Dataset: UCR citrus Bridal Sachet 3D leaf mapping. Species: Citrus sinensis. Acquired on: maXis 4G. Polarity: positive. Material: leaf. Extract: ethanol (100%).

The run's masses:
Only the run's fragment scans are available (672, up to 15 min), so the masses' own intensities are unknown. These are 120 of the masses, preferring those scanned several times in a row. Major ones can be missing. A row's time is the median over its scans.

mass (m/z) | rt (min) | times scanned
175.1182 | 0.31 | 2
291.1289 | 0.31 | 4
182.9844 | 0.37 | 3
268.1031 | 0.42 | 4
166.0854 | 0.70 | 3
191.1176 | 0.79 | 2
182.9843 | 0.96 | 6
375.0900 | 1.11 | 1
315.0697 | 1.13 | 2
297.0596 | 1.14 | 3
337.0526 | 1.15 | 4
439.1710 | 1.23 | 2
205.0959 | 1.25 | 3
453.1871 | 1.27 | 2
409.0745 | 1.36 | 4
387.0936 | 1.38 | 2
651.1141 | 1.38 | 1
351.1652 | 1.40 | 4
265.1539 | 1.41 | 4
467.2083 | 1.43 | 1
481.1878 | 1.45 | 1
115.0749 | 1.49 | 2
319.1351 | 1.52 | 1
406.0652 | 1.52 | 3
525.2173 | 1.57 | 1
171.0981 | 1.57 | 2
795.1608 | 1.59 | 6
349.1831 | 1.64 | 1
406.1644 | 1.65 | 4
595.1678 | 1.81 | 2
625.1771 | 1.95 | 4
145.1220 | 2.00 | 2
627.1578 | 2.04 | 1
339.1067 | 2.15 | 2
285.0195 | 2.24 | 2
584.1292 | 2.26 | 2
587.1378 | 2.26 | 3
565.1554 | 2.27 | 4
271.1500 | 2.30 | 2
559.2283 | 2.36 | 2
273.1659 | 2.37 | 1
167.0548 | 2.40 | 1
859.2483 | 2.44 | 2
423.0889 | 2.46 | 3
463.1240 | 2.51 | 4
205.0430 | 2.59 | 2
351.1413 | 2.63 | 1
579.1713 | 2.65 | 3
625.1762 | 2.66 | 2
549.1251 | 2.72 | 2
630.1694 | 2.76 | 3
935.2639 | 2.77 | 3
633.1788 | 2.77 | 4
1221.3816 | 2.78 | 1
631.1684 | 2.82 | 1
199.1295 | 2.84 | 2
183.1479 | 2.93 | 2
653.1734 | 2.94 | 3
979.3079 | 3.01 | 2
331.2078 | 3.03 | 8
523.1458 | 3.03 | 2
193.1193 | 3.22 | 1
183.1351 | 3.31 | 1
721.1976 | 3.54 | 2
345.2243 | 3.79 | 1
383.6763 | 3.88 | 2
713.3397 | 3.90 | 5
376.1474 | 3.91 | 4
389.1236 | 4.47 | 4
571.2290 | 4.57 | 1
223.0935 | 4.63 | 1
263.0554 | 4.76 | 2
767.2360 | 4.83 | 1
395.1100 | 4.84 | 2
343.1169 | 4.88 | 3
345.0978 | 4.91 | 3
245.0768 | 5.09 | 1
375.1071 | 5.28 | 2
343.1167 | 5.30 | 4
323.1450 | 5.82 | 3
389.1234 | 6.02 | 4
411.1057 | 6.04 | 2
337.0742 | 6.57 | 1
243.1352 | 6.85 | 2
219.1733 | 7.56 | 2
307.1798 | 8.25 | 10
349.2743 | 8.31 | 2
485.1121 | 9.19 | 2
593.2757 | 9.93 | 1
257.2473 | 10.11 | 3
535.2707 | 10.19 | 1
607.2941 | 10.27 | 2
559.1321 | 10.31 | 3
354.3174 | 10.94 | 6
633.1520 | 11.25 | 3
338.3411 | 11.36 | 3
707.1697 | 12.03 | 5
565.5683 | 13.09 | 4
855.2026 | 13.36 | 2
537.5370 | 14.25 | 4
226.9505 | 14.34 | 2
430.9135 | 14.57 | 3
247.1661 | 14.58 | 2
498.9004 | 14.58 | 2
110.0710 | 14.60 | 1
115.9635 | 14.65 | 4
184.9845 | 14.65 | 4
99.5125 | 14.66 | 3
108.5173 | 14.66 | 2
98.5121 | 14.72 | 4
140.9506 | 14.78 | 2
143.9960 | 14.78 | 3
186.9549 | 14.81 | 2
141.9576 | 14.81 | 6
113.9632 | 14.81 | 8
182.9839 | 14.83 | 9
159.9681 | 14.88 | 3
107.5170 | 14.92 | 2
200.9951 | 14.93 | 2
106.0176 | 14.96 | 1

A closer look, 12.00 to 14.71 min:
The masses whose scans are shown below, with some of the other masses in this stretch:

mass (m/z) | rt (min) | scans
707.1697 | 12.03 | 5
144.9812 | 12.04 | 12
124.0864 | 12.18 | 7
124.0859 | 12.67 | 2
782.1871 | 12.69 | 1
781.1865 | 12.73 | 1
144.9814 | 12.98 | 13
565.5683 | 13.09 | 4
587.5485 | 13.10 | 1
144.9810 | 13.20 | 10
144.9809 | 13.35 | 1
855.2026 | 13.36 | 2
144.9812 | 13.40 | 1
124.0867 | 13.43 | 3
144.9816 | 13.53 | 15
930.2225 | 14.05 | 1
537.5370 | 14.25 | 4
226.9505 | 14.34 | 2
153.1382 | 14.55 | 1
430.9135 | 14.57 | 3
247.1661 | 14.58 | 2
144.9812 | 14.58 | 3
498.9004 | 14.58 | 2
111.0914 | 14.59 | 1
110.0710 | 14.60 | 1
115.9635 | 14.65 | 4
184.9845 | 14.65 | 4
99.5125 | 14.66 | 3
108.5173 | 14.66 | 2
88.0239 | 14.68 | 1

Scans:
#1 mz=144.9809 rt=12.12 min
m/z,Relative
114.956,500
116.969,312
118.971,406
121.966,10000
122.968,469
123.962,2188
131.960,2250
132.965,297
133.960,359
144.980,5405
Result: Likely inorganic or metal-containing ion. Estimated probability 0.80.

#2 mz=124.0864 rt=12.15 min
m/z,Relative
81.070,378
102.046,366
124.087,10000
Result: Best ion formula, uncertain: C6H10N3+. This scan alone may not settle the call.

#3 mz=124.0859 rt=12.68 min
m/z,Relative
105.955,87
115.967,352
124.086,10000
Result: The ion is C6H10N3+. This scan alone may not settle the call.

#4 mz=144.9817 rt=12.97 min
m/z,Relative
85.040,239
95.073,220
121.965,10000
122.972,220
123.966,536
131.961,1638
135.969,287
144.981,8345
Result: Likely inorganic or metal-containing ion. Estimated probability 0.80.

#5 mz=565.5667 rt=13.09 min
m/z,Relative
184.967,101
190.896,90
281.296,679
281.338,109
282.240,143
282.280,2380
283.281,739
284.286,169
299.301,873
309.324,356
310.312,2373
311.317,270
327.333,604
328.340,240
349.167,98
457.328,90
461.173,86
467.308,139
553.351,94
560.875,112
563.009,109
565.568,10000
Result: Likely N-[2-(hexadecanoylamino)ethyl]octadecanamide, CCCCCCCCCCCCCCCCCC(=O)NCCNC(=O)CCCCCCCCCCCCCCC or a close isomer (C36H72N2O2, [M+H]+). Estimated probability 0.72.
Fragment ions:
  565.568: C36H73N2O2+ (precursor)
  327.333: C20H43N2O+
  310.312: C20H40NO+
  309.324: C20H41N2+
  282.280: C18H36NO+
  282.240: C17H32NO2+
  281.296: C18H37N2+

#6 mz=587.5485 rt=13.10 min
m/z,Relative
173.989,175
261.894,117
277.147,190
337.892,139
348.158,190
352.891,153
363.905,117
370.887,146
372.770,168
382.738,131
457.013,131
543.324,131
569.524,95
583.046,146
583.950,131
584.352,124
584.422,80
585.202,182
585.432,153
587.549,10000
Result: Elutes with scan 5, and the two masses fit one molecule, C36H72N2O2, as [M+H]+ there and [M+Na]+ here. That would make the ion C36H72N2NaO2+.

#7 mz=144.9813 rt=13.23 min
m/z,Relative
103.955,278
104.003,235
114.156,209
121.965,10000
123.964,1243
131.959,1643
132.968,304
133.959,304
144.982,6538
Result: Likely inorganic or metal-containing ion. Estimated probability 0.80.

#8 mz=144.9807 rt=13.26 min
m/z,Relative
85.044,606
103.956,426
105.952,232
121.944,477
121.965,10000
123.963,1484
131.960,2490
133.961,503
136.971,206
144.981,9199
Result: Likely inorganic or metal-containing ion. Estimated probability 0.80.

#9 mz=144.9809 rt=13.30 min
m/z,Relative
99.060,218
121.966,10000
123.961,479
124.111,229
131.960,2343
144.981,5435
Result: Likely inorganic or metal-containing ion. Estimated probability 0.80.

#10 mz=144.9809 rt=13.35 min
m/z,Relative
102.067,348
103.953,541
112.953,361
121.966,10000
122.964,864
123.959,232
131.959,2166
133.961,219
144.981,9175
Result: Likely inorganic or metal-containing ion. Estimated probability 0.80.

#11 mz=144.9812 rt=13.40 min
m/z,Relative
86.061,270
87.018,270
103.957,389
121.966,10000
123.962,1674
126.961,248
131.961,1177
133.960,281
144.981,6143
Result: Likely inorganic or metal-containing ion. Estimated probability 0.80.

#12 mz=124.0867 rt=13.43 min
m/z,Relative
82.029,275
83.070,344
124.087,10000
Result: Likely formula C6H9N3 ([M+H]+, ion C6H10N3+).

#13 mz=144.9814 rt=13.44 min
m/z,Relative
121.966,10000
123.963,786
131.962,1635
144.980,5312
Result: Likely inorganic or metal-containing ion. Estimated probability 0.80.

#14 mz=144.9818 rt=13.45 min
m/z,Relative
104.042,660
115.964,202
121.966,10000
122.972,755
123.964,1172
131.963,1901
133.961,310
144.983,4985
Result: Likely inorganic or metal-containing ion. Estimated probability 0.80.

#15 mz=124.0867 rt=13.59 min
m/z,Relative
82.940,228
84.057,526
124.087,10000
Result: The ion is C6H10N3+. This scan alone may not settle the call.

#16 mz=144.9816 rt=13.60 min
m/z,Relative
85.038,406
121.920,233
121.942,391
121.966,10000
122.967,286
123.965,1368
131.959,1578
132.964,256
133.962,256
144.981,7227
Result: Likely inorganic or metal-containing ion. Estimated probability 0.80.

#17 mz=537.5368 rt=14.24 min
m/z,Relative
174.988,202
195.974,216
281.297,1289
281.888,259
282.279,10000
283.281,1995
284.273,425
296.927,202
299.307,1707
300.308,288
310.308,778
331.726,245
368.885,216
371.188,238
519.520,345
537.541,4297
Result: Tentatively N-[2-(hexadecanoylamino)ethyl]hexadecanamide, CCCCCCCCCCCCCCCC(=O)NCCNC(=O)CCCCCCCCCCCCCCC or a related isomer (C34H68N2O2, [M+H]+). This scan alone may not settle the call. Estimated probability 0.59.
Fragment ions:
  310.308: C20H40NO+
  299.307: C18H39N2O+
  282.279: C18H36NO+

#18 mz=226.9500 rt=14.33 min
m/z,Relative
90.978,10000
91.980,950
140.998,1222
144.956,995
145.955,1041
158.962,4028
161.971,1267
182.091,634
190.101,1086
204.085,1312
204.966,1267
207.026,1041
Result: Likely salt cluster ion. Estimated probability 0.80.

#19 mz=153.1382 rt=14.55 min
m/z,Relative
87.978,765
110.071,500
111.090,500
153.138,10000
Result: The ion is C9H17N2+. This scan alone may not settle the call.

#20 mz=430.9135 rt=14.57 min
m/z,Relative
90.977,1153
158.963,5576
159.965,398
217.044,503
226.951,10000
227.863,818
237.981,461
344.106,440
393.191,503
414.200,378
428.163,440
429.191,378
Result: Likely salt cluster ion. Estimated probability 0.80.

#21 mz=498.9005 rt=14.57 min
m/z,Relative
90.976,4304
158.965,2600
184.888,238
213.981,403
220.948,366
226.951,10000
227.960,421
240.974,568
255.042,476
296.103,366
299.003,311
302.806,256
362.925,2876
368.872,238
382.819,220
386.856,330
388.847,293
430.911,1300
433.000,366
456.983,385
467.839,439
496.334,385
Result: Likely salt cluster ion. Estimated probability 0.80.

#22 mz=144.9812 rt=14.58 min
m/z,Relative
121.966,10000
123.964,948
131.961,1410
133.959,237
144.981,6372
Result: Likely inorganic or metal-containing ion. Estimated probability 0.80.

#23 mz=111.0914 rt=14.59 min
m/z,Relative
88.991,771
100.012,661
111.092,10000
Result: Best ion formula, uncertain: C6H11N2+. This scan alone may not settle the call.

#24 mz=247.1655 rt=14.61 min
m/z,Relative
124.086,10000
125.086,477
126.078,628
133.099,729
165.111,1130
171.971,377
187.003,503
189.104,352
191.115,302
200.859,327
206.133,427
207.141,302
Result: The ion is C12H19N6+. This scan alone may not settle the call. Estimated probability 0.97.
Fragment ions:
  124.086: C6H10N3+ (C6H9N3 lost)

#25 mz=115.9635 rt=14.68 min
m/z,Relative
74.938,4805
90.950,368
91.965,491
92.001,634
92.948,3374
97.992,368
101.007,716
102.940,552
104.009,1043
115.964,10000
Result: Likely inorganic or metal-containing ion. This scan alone may not settle the call. Estimated probability 0.77.

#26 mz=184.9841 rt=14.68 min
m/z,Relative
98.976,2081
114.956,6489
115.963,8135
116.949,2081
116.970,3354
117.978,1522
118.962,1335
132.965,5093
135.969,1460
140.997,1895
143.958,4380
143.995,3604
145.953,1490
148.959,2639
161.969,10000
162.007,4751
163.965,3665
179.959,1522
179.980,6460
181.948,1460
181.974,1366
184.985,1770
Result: Likely inorganic or metal-containing ion. Estimated probability 0.80.

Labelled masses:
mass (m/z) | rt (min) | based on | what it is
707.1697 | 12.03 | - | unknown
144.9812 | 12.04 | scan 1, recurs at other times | probably an inorganic or metal-containing ion (perhaps background, or a peak's tail)
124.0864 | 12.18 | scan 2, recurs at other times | tentatively C6H10N3+ (perhaps background, or a peak's tail)
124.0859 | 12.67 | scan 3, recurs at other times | probably C6H10N3+ (perhaps background, or a peak's tail)
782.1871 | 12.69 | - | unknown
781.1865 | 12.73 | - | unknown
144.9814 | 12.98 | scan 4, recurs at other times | probably an inorganic or metal-containing ion (perhaps background, or a peak's tail)
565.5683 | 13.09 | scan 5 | likely N-[2-(hexadecanoylamino)ethyl]octadecanamide or an isomer, C36H72N2O2 [M+H]+, usually a lab contaminant
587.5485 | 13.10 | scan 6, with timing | probably [M+Na]+ of the molecule that gives 565.5683 (likely N-[2-(hexadecanoylamino)ethyl]octadecanamide or an isomer), usually a lab contaminant
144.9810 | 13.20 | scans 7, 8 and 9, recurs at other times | probably an inorganic or metal-containing ion (perhaps background, or a peak's tail)
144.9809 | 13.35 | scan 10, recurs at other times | probably an inorganic or metal-containing ion (perhaps background, or a peak's tail)
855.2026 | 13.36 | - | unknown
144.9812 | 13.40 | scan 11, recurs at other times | probably an inorganic or metal-containing ion (perhaps background, or a peak's tail)
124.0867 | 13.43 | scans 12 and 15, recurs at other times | probably C6H9N3 [M+H]+ (perhaps background, or a peak's tail)
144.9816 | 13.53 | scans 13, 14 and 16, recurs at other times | probably an inorganic or metal-containing ion (perhaps background, or a peak's tail)
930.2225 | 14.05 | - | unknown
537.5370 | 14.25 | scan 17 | tentatively N-[2-(hexadecanoylamino)ethyl]hexadecanamide or an isomer, C34H68N2O2 [M+H]+, usually a lab contaminant
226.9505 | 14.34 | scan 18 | probably a salt cluster ion
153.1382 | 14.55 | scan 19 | probably C9H17N2+
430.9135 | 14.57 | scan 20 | probably a salt cluster ion
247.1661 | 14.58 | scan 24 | probably C12H19N6+
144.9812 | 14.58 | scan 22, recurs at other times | probably an inorganic or metal-containing ion (perhaps background, or a peak's tail)
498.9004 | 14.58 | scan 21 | probably a salt cluster ion
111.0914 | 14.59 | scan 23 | tentatively C6H11N2+
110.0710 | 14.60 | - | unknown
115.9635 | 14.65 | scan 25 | probably an inorganic or metal-containing ion
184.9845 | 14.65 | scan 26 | probably an inorganic or metal-containing ion
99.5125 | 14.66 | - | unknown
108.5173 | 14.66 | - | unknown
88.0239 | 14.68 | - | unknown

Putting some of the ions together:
- At 13.09 min, 2 masses probably come from one molecule, likely N-[2-(hexadecanoylamino)ethyl]octadecanamide or an isomer (C36H72N2O2), usually a lab contaminant: 565.5683 [M+H]+ and 587.5485 [M+Na]+.